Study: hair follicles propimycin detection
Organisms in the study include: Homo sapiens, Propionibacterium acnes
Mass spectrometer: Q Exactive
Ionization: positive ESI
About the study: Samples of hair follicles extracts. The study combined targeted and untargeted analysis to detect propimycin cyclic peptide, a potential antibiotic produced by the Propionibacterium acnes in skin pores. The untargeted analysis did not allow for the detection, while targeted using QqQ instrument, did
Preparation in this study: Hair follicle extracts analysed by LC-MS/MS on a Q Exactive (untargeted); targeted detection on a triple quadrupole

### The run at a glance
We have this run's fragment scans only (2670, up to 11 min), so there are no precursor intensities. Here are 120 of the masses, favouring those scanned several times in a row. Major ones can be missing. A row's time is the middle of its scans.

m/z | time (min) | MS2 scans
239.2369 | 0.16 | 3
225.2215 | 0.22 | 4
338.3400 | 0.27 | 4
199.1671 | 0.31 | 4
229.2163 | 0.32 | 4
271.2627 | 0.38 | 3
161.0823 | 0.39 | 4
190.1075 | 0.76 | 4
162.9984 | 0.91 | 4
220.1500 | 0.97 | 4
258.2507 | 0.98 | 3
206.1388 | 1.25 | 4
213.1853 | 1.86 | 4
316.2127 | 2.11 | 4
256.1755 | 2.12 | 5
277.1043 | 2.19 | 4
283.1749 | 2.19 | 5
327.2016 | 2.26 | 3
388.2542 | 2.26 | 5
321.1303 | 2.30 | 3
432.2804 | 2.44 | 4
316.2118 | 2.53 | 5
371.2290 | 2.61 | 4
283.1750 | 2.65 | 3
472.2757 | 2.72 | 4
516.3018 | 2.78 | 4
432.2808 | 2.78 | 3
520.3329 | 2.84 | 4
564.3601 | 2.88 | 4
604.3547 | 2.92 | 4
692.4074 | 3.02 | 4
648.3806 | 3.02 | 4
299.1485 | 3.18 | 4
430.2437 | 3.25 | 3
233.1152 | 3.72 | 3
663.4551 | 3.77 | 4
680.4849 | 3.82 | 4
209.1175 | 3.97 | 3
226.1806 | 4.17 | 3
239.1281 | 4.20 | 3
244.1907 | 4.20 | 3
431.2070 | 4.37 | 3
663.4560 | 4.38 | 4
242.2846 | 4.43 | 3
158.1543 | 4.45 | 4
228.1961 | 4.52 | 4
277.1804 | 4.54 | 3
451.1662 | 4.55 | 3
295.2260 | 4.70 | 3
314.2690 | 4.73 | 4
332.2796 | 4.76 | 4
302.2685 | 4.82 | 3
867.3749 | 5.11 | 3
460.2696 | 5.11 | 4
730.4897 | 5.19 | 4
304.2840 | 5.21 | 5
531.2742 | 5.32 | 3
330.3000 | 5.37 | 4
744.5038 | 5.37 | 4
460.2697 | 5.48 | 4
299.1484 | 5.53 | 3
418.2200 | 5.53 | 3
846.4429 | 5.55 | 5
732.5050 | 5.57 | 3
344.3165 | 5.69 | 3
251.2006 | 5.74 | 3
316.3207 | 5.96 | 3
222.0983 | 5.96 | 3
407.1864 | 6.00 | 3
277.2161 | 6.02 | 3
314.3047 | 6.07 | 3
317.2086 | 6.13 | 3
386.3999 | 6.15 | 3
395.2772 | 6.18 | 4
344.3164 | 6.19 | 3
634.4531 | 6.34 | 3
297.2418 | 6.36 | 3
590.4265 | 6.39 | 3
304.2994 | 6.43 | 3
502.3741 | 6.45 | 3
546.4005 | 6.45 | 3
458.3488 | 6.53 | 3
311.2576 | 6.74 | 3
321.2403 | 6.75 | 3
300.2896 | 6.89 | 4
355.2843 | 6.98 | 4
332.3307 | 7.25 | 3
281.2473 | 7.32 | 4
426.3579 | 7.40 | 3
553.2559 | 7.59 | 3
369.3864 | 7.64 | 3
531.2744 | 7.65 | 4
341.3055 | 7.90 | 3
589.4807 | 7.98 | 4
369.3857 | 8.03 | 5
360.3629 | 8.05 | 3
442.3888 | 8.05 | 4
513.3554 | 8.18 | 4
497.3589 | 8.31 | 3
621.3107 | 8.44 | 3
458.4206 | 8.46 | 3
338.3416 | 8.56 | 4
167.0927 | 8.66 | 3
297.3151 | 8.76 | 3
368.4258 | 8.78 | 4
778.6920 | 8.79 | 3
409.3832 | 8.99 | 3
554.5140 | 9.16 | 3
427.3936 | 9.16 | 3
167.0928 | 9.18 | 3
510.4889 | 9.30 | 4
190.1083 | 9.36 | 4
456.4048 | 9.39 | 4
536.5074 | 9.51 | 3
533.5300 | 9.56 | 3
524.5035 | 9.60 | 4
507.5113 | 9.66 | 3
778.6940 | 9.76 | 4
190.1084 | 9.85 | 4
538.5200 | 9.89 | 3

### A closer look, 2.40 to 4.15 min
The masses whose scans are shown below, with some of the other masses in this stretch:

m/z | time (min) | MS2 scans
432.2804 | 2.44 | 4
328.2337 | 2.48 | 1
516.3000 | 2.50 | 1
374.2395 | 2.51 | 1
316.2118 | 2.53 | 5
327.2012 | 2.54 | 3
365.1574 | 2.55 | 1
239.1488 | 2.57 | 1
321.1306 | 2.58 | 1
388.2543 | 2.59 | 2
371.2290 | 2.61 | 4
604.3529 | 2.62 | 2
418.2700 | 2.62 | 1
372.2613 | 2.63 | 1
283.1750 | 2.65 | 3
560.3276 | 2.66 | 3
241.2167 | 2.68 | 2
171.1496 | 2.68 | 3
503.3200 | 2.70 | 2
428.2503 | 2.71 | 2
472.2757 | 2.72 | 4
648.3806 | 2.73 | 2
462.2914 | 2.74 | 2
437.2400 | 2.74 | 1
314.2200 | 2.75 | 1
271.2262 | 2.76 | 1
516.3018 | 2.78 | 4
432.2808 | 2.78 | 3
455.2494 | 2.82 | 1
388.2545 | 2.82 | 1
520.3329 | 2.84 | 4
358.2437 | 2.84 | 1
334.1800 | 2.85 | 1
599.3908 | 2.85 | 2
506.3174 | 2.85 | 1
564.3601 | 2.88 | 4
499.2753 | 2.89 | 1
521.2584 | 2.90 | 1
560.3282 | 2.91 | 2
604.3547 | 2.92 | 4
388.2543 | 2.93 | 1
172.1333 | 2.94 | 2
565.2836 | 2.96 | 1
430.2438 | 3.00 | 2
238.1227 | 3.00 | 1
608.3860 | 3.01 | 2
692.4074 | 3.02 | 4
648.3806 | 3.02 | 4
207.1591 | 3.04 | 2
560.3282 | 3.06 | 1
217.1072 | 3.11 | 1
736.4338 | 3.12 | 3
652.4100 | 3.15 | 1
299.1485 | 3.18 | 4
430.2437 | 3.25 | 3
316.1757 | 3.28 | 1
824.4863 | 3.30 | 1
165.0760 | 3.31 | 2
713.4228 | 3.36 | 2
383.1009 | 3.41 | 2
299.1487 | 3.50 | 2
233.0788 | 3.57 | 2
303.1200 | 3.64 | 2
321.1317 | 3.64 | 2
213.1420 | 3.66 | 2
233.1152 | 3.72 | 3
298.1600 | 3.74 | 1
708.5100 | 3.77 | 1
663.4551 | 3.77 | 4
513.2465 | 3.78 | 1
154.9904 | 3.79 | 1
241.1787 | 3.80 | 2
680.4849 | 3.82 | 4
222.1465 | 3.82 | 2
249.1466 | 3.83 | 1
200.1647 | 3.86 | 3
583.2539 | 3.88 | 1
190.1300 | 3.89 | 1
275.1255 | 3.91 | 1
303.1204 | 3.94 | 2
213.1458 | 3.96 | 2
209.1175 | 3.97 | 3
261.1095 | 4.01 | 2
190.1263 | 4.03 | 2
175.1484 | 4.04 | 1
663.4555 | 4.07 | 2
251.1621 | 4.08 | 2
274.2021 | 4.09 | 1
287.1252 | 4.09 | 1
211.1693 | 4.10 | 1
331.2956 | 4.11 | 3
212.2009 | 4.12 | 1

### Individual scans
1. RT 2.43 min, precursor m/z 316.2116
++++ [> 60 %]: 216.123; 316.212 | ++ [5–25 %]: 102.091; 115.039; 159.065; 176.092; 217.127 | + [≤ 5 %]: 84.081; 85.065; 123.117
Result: [M+H]+ of C16H29NO5; best candidate, uncertain: COC(=O)CCC(=O)OCCN1C(C)(C)CC(O)CC1(C)C. Confidence 0.66.
Fragment ions: 316.212: C16H30NO5+ (precursor); 216.123: C10H18NO4+; 176.092: C7H14NO4+; 159.065: C7H11O4+; 115.039: C5H7O3+; 102.091: C5H12NO+; 85.065: C5H9O+; 84.081: C5H10N+
Candidates for C16H29NO5 [M+H]+, with the chance of each: COC(=O)CCC(=O)OCCN1C(C)(C)CC(O)CC1(C)C 66%; C=C(CC(=O)OC)OOCCN1C(C)(C)CC(O)CC1(C)C 6%; COC(=O)CCC(=O)OCCN1C(C)(C)CCC(O)C1(C)C 3%; something else 25%

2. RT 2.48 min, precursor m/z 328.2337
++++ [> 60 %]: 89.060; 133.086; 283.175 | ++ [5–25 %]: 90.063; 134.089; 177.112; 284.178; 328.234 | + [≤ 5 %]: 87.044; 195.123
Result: [M+NH4]+ of C14H30O7; best candidate, uncertain: CCOCCOCCOCCOCCOCCOCCO. Confidence 0.61. Class: Organooxygen compounds.
Fragment ions: 328.234: C14H34NO7+ (precursor); 283.175: C12H27O7+ (loss of C2H7N); 195.123: C8H19O5+; 177.112: C8H17O4+; 133.086: C6H13O3+; 89.060: C4H9O2+
Candidates for C14H30O7 [M+NH4]+, with the chance of each: CCOCCOCCOCCOCCOCCOCCO 61%; something else 39%

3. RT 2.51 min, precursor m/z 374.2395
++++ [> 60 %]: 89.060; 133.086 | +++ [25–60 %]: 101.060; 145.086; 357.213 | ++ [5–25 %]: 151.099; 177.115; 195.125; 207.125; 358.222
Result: [M+NH4]+ of C15H32O9; a weak lead is 1,3-bis[2-[2-(2-hydroxyethoxy)ethoxy]ethoxy]propan-2-ol, OCCOCCOCCOCC(O)COCCOCCOCCO or something close to it. Confidence 0.50. Class: Glycerolipids.
Fragment ions: 357.213: C15H33O9+ (loss of NH3); 177.115: C11H15NO+•; 145.086: C7H13O3+; 133.086: C6H13O3+; 101.060: C5H9O2+; 89.060: C4H9O2+
Candidates for C15H32O9 [M+NH4]+, with the chance of each: 1,3-bis[2-[2-(2-hydroxyethoxy)ethoxy]ethoxy]propan-2-ol, OCCOCCOCCOCC(O)COCCOCCOCCO 32%; OCCOCCOCC(COCCOCCO)OCCOCCO 7%; OCCOCCOCCOCCOCCOCCOCC(O)CO 4%; something else 57%

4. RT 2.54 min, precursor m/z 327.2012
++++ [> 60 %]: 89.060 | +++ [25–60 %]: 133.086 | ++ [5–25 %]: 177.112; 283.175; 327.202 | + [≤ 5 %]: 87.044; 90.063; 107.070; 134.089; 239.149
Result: Ion formula C14H31O8+; adduct and structure open. Confidence 1.00. Class: Organooxygen compounds.
Fragment ions: 327.202: C14H31O8+ (precursor); 283.175: C12H27O7+ (loss of C2H4O); 177.112: C8H17O4+; 133.086: C6H13O3+; 89.060: C4H9O2+

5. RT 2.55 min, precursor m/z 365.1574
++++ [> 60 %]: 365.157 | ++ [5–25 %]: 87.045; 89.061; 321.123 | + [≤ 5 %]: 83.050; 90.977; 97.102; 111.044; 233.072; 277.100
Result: Ion formula C14H30KO8+; adduct and structure open. Another ion of the same compound would help confirm this.

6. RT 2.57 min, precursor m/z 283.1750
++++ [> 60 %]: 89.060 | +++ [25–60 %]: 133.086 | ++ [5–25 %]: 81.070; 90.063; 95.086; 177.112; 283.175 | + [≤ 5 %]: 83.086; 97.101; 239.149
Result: C12H26O7, [M+H]+: Hexaethylene glycol or an isomer (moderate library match). OCCOCCOCCOCCOCCOCCO.
Fragment ions: 283.175: C12H27O7+ (precursor); 239.149: C10H23O6+ (loss of C2H4O); 177.112: C8H17O4+; 133.086: C6H13O3+; 89.060: C4H9O2+

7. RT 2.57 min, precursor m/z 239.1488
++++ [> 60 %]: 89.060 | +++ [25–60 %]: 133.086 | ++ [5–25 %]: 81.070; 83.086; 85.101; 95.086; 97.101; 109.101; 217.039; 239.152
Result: [M+H]+ of C10H22O6, probably pentaethylene glycol, OCCOCCOCCOCCOCCO. Confidence 0.73.
Fragment ions: 133.086: C6H13O3+; 109.101: C8H13+; 97.101: C7H13+; 95.086: C7H11+; 89.060: C4H9O2+; 85.101: C6H13+; 83.086: C6H11+; 81.070: C6H9+
Candidates for C10H22O6 [M+H]+, with the chance of each: pentaethylene glycol, OCCOCCOCCOCCOCCO 73%; something else 27%

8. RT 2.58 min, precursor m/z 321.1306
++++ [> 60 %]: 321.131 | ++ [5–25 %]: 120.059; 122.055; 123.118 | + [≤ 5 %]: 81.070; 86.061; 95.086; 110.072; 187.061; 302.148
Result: Elutes with scan 6, and the two masses fit one molecule, C12H26O7, as [M+H]+ there and [M+K]+ here. That would make the ion C12H26KO7+.

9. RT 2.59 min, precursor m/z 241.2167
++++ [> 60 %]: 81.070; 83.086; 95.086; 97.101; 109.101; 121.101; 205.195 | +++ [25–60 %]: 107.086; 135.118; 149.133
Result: C15H29O2+; most likely C15H28O2 as [M+H]+. No structure assigned. Confidence 0.85.
Fragment ions: 205.195: C15H25+ (loss of 2 H2O); 109.101: C8H13+; 107.086: C8H11+; 97.101: C7H13+; 95.086: C7H11+; 83.086: C6H11+; 81.070: C6H9+

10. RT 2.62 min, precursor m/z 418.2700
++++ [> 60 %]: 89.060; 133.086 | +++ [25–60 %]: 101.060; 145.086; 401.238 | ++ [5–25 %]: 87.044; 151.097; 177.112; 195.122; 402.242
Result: By mass alone: 89.060 C4H9O2+, 87.044 C4H7O2+.

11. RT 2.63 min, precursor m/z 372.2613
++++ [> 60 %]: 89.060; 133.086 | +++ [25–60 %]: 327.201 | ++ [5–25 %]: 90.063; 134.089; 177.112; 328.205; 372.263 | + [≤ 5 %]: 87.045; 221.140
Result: C16H38NO8+; most likely C16H34O8 as [M+NH4]+. No structure assigned. Confidence 0.94. Class: Organooxygen compounds.
Fragment ions: 372.263: C16H38NO8+ (precursor); 327.201: C14H31O8+ (loss of C2H7N); 177.112: C8H17O4+; 133.086: C6H13O3+; 89.060: C4H9O2+; 87.045: C4H7O2+
Candidates for C16H34O8 [M+NH4]+, with the chance of each: CCOCCOCCOCCOCCOCCOCCOCCO 20%; something else 80%

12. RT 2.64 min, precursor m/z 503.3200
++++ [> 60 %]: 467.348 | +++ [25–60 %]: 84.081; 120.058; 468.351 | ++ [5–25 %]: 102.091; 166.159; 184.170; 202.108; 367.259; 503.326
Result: By mass alone: 166.159 C11H20N+, 84.081 C5H10N+.

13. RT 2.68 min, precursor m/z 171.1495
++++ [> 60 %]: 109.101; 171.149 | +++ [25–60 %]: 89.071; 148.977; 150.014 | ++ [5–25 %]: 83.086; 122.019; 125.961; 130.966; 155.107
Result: Tentative composition C9H19N2O+.

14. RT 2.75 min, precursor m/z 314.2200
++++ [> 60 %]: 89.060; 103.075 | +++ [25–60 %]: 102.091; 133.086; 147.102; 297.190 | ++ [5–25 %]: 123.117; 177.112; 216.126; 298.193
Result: Tentative composition C13H32NO7+. Confidence 0.73.
Fragment ions: 297.190: C13H29O7+ (loss of NH3); 147.102: C7H15O3+; 133.086: C6H13O3+; 103.075: C5H11O2+; 89.060: C4H9O2+

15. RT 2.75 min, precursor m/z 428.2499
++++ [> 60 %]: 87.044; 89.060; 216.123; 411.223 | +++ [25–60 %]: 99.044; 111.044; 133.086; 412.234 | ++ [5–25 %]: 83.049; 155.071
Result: Ion formula C18H38NO10+; adduct and structure open. Confidence 0.99.
Fragment ions: 411.223: C18H35O10+ (loss of NH3); 216.123: C10H18NO4+; 155.071: C8H11O3+; 133.086: C6H13O3+; 111.044: C6H7O2+; 99.044: C5H7O2+; 89.060: C4H9O2+; 87.044: C4H7O2+; 83.049: C5H7O+

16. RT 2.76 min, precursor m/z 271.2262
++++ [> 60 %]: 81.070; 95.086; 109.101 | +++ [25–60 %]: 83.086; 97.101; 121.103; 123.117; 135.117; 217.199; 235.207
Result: C16H31O3+; most likely C16H30O3 as [M+H]+. No structure assigned. Confidence 0.90.
Fragment ions: 235.207: C16H27O+ (loss of 2 H2O); 109.101: C8H13+; 97.101: C7H13+; 95.086: C7H11+; 83.086: C6H11+; 81.070: C6H9+

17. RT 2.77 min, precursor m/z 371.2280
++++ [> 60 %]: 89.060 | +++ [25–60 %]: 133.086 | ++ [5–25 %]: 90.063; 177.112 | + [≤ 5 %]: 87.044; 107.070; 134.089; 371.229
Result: Octaethylene glycol, OCCOCCOCCOCCOCCOCCOCCOCCO; C16H34O9, [M+H]+. No standard was run. Confidence 0.92. Class: Organooxygen compounds.
Fragment ions: 371.229: C16H35O9+ (precursor); 177.112: C8H17O4+; 133.086: C6H13O3+; 89.060: C4H9O2+
Candidates for C16H34O9 [M+H]+, with the chance of each: Octaethylene glycol, OCCOCCOCCOCCOCCOCCOCCOCCO 92%; something else 8%

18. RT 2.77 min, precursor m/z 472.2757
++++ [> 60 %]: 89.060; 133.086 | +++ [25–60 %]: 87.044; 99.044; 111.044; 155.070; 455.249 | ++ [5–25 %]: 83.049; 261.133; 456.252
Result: C20H42NO11+; most likely C20H38O11 as [M+NH4]+. No structure assigned. Confidence 0.95.
Fragment ions: 455.249: C20H39O11+ (loss of NH3); 155.070: C8H11O3+; 133.086: C6H13O3+; 111.044: C6H7O2+; 99.044: C5H7O2+; 89.060: C4H9O2+; 87.044: C4H7O2+; 83.049: C5H7O+
Candidates for C20H38O11 [M+NH4]+, with the chance of each: OCCOCCOCCOCCOC1COC2C(OCCOCCOCCO)COC12 (in silico) 12%; OCCOCCOCCOCCOC=COC=COCCOCCOCCOCCO (in silico) 3%; something else 85%

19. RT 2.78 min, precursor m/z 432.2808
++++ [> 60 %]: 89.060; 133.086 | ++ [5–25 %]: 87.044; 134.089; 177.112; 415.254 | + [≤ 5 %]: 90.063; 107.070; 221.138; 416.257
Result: [M+NH4]+ of C18H38O10, probably Nonaethylene glycol, OCCOCCOCCOCCOCCOCCOCCOCCOCCO. Confidence 0.88.
Fragment ions: 415.254: C18H39O10+ (loss of NH3); 177.112: C8H17O4+; 133.086: C6H13O3+; 89.060: C4H9O2+; 87.044: C4H7O2+
Candidates for C18H38O10 [M+NH4]+, with the chance of each: Nonaethylene glycol, OCCOCCOCCOCCOCCOCCOCCOCCOCCO 88%; something else 12%

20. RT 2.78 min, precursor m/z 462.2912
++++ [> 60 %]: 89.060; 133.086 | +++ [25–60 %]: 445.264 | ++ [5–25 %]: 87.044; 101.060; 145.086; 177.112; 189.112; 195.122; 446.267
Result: C19H44NO11+; most likely C19H40O11 as [M+NH4]+. No structure assigned. Confidence 0.95.
Fragment ions: 445.264: C19H41O11+ (loss of NH3); 195.122: C8H19O5+; 189.112: C9H17O4+; 177.112: C8H17O4+; 145.086: C7H13O3+; 133.086: C6H13O3+; 101.060: C5H9O2+; 89.060: C4H9O2+; 87.044: C4H7O2+
Candidates for C19H40O11 [M+NH4]+, with the chance of each: OCCOCCOCCOCCOCCOCCOCCOCCOCC(O)CO (in silico) 8%; OCCOCCOCCOCCOCCOCCOCCOCCOCCOCO 3%; something else 89%

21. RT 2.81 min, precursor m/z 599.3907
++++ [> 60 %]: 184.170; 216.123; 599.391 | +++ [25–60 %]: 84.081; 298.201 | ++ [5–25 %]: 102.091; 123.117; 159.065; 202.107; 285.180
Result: Tentative composition C31H55N2O9+. Confidence 0.67.
Fragment ions: 599.391: C31H55N2O9+ (precursor); 298.201: C16H28NO4+; 285.180: C14H25N2O4+; 216.123: C10H18NO4+; 202.107: C9H16NO4+; 184.170: C11H22NO+; 159.065: C7H11O4+; 102.091: C5H12NO+; 84.081: C5H10N+

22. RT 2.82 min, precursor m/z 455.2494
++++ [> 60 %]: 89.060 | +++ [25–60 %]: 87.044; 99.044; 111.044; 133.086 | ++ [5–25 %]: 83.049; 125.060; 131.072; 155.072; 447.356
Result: Ion formula C20H39O11+; adduct and structure open. Confidence 0.94.
Fragment ions: 133.086: C6H13O3+; 125.060: C7H9O2+; 111.044: C6H7O2+; 99.044: C5H7O2+; 89.060: C4H9O2+; 87.044: C4H7O2+; 83.049: C5H7O+

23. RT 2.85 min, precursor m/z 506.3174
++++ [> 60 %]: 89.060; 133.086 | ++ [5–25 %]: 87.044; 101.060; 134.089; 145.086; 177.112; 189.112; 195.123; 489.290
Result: C21H48NO12+; most likely C21H44O12 as [M+NH4]+. No structure assigned. Confidence 0.99.
Fragment ions: 489.290: C21H45O12+ (loss of NH3); 195.123: C8H19O5+; 189.112: C9H17O4+; 177.112: C8H17O4+; 145.086: C7H13O3+; 133.086: C6H13O3+; 101.060: C5H9O2+; 89.060: C4H9O2+; 87.044: C4H7O2+
Candidates for C21H44O12 [M+NH4]+, with the chance of each: OCCOCCOCCOCCOCCOCC(O)COCCOCCOCCOCCO (in silico) 6%; OCCOCCOCCOCCOCCOCCOCC(O)COCCOCCOCCO (in silico) 6%; something else 88%

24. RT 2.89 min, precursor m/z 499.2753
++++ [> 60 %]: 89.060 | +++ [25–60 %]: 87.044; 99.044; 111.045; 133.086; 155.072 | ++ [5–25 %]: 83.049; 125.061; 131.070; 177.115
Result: C22H43O12+; most likely C22H42O12 as [M+H]+. No structure assigned. Confidence 0.92.
Fragment ions: 133.086: C6H13O3+; 131.070: C6H11O3+; 99.044: C5H7O2+; 89.060: C4H9O2+; 87.044: C4H7O2+; 83.049: C5H7O+
Candidates for C22H42O12 [M+H]+, with the chance of each: OCCOCCOCCOCCOC1COC2C(OCCOCCOCCOCCO)COC12 43%; O=C(CCCCC(=O)OCCOCCOCCOCCO)OCCOCCOCCOCCO 11%; something else 46%

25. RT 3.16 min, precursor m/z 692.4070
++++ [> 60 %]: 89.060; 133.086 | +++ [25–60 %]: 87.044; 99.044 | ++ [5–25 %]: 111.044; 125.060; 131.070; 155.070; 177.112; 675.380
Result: C30H62NO16+; most likely C30H58O16 as [M+NH4]+. No structure assigned. Confidence 0.98.
Fragment ions: 675.380: C30H59O16+ (loss of NH3); 177.112: C8H17O4+; 155.070: C8H11O3+; 133.086: C6H13O3+; 131.070: C6H11O3+; 125.060: C7H9O2+; 111.044: C6H7O2+; 99.044: C5H7O2+; 89.060: C4H9O2+; 87.044: C4H7O2+

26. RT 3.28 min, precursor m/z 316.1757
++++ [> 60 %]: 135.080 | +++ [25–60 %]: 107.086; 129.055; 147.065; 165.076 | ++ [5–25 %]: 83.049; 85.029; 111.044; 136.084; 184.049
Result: C15H26NO6+; most likely C15H22O6 as [M+NH4]+. No structure assigned. Confidence 0.97.
Fragment ions: 165.076: C6H13O5+; 147.065: C6H11O4+; 135.080: C9H11O+; 129.055: C6H9O3+; 111.044: C6H7O2+; 107.086: C8H11+; 85.029: C4H5O2+; 83.049: C5H7O+

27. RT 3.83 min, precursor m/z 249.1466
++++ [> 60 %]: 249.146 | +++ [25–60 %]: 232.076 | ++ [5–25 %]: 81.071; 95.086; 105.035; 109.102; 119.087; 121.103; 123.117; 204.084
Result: By mass alone: 95.086 C7H11+, 81.071 C6H9+.

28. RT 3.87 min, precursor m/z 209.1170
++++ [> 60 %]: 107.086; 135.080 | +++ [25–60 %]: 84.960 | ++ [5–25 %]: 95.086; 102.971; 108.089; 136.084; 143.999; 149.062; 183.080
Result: Ion formula C12H17O3+; adduct and structure open. Confidence 0.99.
Fragment ions: 135.080: C9H11O+ (loss of C3H6O2); 107.086: C8H11+; 95.086: C7H11+

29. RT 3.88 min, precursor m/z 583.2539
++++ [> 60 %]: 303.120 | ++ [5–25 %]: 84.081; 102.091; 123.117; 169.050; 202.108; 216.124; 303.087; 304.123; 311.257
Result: Tentative composition C30H40NaO10+. Another ion of the same compound would help confirm this. Confidence 0.66.
Fragment ions: 303.120: C15H20NaO5+; 303.087: C16H15O6+; 169.050: C8H9O4+

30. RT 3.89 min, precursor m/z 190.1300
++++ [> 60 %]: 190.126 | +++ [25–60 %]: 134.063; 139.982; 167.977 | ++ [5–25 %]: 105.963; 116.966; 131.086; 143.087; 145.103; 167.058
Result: Not annotated.

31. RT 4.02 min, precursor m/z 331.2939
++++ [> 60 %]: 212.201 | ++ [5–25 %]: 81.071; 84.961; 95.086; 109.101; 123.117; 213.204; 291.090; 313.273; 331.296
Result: Tentative composition C18H39N2O3+. A better scan would help confirm this. Confidence 0.76.
Fragment ions: 331.296: C18H39N2O3+ (precursor); 212.201: C13H26NO+; 109.101: C8H13+; 95.086: C7H11+; 81.071: C6H9+
Candidates for C18H39N2O3 [M]+, with the chance of each: CCCCCCCCCC(=O)NCCC[N+](C)(C)CC(O)CO 36%; something else 64%

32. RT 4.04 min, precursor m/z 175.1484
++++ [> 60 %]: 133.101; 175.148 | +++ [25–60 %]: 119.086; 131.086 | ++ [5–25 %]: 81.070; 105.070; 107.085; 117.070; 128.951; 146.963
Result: Precursor loses C3H6 to 133.101, C4H8 to 119.086, C5H8 to 107.085. By mass alone: 133.101 C10H13+, 131.086 C10H11+, 119.086 C9H11+, 117.070 C9H9+, 107.085 C8H11+, 105.070 C8H9+, 81.070 C6H9+.

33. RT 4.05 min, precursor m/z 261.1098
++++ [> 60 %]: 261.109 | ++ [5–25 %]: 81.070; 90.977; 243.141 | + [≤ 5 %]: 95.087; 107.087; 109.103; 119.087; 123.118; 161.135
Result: By mass alone: 81.070 C6H9+.

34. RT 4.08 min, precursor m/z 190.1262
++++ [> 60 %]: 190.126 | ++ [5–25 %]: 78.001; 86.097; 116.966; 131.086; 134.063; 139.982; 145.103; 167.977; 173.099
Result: Tentative composition C9H20NOS+.

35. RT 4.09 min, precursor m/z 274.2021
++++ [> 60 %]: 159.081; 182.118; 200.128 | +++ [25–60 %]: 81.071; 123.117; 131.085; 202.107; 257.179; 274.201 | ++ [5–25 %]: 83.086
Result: Tentative composition C14H28NO4+. Confidence 0.69.
Fragment ions: 274.201: C14H28NO4+ (precursor); 202.107: C9H16NO4+ (loss of C5H12); 200.128: C10H18NO3+ (loss of C4H10O); 131.085: C10H11+; 83.086: C6H11+; 81.071: C6H9+

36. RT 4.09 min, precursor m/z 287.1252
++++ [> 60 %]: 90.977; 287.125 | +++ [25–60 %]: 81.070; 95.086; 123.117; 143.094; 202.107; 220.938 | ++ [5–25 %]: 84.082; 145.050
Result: By mass alone: 95.086 C7H11+, 84.082 C5H10N+, 81.070 C6H9+.

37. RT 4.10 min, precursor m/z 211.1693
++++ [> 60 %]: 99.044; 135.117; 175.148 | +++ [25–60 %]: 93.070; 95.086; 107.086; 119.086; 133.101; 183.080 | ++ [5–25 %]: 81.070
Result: Precursor loses 2 H2O to 175.148. By mass alone: 107.086 C8H11+, 95.086 C7H11+, 93.070 C7H9+, 81.070 C6H9+.

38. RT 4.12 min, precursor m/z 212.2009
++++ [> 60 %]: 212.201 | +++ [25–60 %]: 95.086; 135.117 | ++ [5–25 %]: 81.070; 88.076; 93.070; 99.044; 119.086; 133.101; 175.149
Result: Ion formula C13H26NO+; adduct and structure open. Confidence 0.91.
Fragment ions: 212.201: C13H26NO+ (precursor); 95.086: C7H11+; 93.070: C7H9+; 88.076: C4H10NO+; 81.070: C6H9+

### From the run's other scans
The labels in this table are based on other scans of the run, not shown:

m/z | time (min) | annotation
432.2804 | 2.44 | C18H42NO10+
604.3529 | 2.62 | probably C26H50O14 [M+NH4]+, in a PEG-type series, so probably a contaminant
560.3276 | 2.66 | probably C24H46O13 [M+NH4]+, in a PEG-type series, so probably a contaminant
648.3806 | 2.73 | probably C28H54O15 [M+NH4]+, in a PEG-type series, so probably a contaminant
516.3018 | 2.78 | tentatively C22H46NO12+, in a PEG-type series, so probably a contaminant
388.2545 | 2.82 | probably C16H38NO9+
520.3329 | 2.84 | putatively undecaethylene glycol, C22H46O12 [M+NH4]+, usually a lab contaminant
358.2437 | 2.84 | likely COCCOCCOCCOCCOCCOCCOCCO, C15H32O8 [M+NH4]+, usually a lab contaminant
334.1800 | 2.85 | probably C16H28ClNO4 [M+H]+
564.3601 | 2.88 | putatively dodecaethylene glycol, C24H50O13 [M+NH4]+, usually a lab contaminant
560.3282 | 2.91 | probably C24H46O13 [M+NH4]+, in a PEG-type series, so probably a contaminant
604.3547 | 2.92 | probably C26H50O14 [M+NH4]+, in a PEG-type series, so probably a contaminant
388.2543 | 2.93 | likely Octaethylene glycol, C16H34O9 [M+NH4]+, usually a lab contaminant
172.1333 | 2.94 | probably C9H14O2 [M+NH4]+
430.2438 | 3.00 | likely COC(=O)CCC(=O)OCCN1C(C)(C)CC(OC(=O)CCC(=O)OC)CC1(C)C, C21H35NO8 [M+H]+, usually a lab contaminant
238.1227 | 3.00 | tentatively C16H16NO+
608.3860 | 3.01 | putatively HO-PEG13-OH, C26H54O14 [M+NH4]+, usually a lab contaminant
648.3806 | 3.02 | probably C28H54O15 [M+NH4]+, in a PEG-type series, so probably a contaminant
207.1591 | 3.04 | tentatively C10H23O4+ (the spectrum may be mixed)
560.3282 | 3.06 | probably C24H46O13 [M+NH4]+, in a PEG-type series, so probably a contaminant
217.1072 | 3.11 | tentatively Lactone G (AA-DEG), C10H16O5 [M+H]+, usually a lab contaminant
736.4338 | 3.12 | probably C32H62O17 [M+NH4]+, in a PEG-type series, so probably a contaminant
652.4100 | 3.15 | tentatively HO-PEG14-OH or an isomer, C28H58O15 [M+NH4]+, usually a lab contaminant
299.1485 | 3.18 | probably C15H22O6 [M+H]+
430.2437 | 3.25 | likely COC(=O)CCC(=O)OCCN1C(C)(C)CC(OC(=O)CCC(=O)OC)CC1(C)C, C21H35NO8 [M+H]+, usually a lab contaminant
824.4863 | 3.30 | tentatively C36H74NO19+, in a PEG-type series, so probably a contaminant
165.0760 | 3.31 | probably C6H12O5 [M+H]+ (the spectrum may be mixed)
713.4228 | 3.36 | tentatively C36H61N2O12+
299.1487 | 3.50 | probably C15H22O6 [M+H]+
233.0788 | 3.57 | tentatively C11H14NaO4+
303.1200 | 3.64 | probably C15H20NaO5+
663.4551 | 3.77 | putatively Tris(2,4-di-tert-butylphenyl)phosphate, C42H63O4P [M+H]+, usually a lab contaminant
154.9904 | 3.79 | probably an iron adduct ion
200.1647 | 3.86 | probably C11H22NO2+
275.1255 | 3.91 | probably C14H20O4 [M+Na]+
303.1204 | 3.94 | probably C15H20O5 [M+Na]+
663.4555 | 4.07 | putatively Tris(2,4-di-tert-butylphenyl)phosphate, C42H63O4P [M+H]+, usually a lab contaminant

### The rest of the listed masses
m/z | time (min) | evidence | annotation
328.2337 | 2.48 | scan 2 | tentatively CCOCCOCCOCCOCCOCCOCCO, C14H30O7 [M+NH4]+, usually a lab contaminant
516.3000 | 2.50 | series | likely a PEG-type polymer or detergent, one of a series 44.026 Da apart in neutral mass
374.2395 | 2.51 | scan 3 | tentatively 1,3-bis[2-[2-(2-hydroxyethoxy)ethoxy]ethoxy]propan-2-ol or an isomer, C15H32O9 [M+NH4]+, usually a lab contaminant
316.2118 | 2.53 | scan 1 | tentatively COC(=O)CCC(=O)OCCN1C(C)(C)CC(O)CC1(C)C, C16H29NO5 [M+H]+, usually a lab contaminant
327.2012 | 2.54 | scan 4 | C14H31O8+, in a PEG-type series, so probably a contaminant
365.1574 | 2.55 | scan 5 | probably C14H30KO8+
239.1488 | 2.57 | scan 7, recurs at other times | likely pentaethylene glycol, C10H22O6 [M+H]+, usually a lab contaminant (perhaps background, or a peak's tail)
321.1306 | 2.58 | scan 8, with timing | probably [M+K]+ of the molecule that gives 283.1750 (tentatively Hexaethylene glycol or an isomer), usually a lab contaminant
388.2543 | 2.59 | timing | probably [M+NH4]+ of the molecule that gives 371.2290 (Octaethylene glycol), usually a lab contaminant
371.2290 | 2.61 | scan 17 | Octaethylene glycol, C16H34O9 [M+H]+, usually a lab contaminant
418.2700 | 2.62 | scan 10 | unknown
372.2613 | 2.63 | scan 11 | probably C16H34O8 [M+NH4]+
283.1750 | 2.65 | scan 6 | tentatively Hexaethylene glycol or an isomer, C12H26O7 [M+H]+, usually a lab contaminant
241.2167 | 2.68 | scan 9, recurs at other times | probably C15H28O2 [M+H]+ (perhaps background, or a peak's tail)
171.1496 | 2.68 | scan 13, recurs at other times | tentatively C9H19N2O+ (perhaps background, or a peak's tail)
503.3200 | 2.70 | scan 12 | unknown
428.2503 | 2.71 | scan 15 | C18H38NO10+, in a PEG-type series, so probably a contaminant
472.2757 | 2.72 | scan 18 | probably C20H38O11 [M+NH4]+, in a PEG-type series, so probably a contaminant
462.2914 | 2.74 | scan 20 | probably C19H40O11 [M+NH4]+, in a PEG-type series, so probably a contaminant
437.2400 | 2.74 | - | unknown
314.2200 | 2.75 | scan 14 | tentatively C13H32NO7+
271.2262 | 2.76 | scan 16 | probably C16H30O3 [M+H]+
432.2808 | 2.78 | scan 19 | likely Nonaethylene glycol, C18H38O10 [M+NH4]+, usually a lab contaminant
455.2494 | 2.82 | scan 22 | C20H39O11+, in a PEG-type series, so probably a contaminant
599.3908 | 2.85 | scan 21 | tentatively C31H55N2O9+
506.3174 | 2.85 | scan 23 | probably C21H44O12 [M+NH4]+, in a PEG-type series, so probably a contaminant
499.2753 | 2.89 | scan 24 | probably C22H42O12 [M+H]+, in a PEG-type series, so probably a contaminant
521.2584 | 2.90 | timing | probably [M+Na]+ of the molecule that gives 499.2753 (C22H42O12), in a PEG-type series, so probably a contaminant
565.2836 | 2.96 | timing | probably [M+Na]+ of the molecule that gives 560.3282 (C24H46O13), in a PEG-type series, so probably a contaminant
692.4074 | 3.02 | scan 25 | probably C30H58O16 [M+NH4]+, in a PEG-type series, so probably a contaminant
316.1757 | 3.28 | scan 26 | probably C15H22O6 [M+NH4]+
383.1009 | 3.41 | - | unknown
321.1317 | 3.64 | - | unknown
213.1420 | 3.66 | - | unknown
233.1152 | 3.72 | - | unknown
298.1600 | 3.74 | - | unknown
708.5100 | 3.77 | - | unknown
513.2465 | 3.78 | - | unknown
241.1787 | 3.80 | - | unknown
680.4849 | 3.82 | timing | probably [M+NH4]+ of the molecule that gives 663.4551 (putatively Tris(2,4-di-tert-butylphenyl)phosphate), usually a lab contaminant
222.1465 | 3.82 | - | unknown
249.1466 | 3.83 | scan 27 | unknown
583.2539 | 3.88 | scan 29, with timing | probably [2M+Na]+ of the molecule that gives 303.1204 (C15H20O5)
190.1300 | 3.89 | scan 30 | unknown
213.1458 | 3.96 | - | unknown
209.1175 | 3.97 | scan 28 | C12H17O3+
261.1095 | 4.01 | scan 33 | unknown
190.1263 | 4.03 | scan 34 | tentatively C9H20NOS+
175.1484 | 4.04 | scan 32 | unknown
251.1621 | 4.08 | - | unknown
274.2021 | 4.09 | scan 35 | tentatively C14H28NO4+
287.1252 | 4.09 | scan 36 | unknown
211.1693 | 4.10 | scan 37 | unknown
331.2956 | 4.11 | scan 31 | tentatively C18H39N2O3+
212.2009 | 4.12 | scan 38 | C13H26NO+

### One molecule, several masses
- At 2.61 min, 2 masses probably come from one molecule, Octaethylene glycol (C16H34O9), usually a lab contaminant: 371.2290 [M+H]+ and 388.2543 [M+NH4]+.
- At 2.65 min, 2 masses probably come from one molecule, tentatively Hexaethylene glycol or an isomer (C12H26O7), usually a lab contaminant: 283.1750 [M+H]+ and 321.1306 [M+K]+.
- At 2.89 min, 2 masses probably come from one molecule, C22H42O12, in a PEG-type series, so probably a contaminant: 499.2753 [M+H]+ and 521.2584 [M+Na]+.
- At 2.91 min, 2 masses probably come from one molecule, C24H46O13, in a PEG-type series, so probably a contaminant: 560.3282 [M+NH4]+ and 565.2836 [M+Na]+.
- At 3.77 min, 2 masses probably come from one molecule, putatively Tris(2,4-di-tert-butylphenyl)phosphate (C42H63O4P), usually a lab contaminant: 663.4551 [M+H]+ and 680.4849 [M+NH4]+.
- At 3.94 min, 2 masses probably come from one molecule, C15H20O5: 303.1204 [M+Na]+ and 583.2539 [2M+Na]+.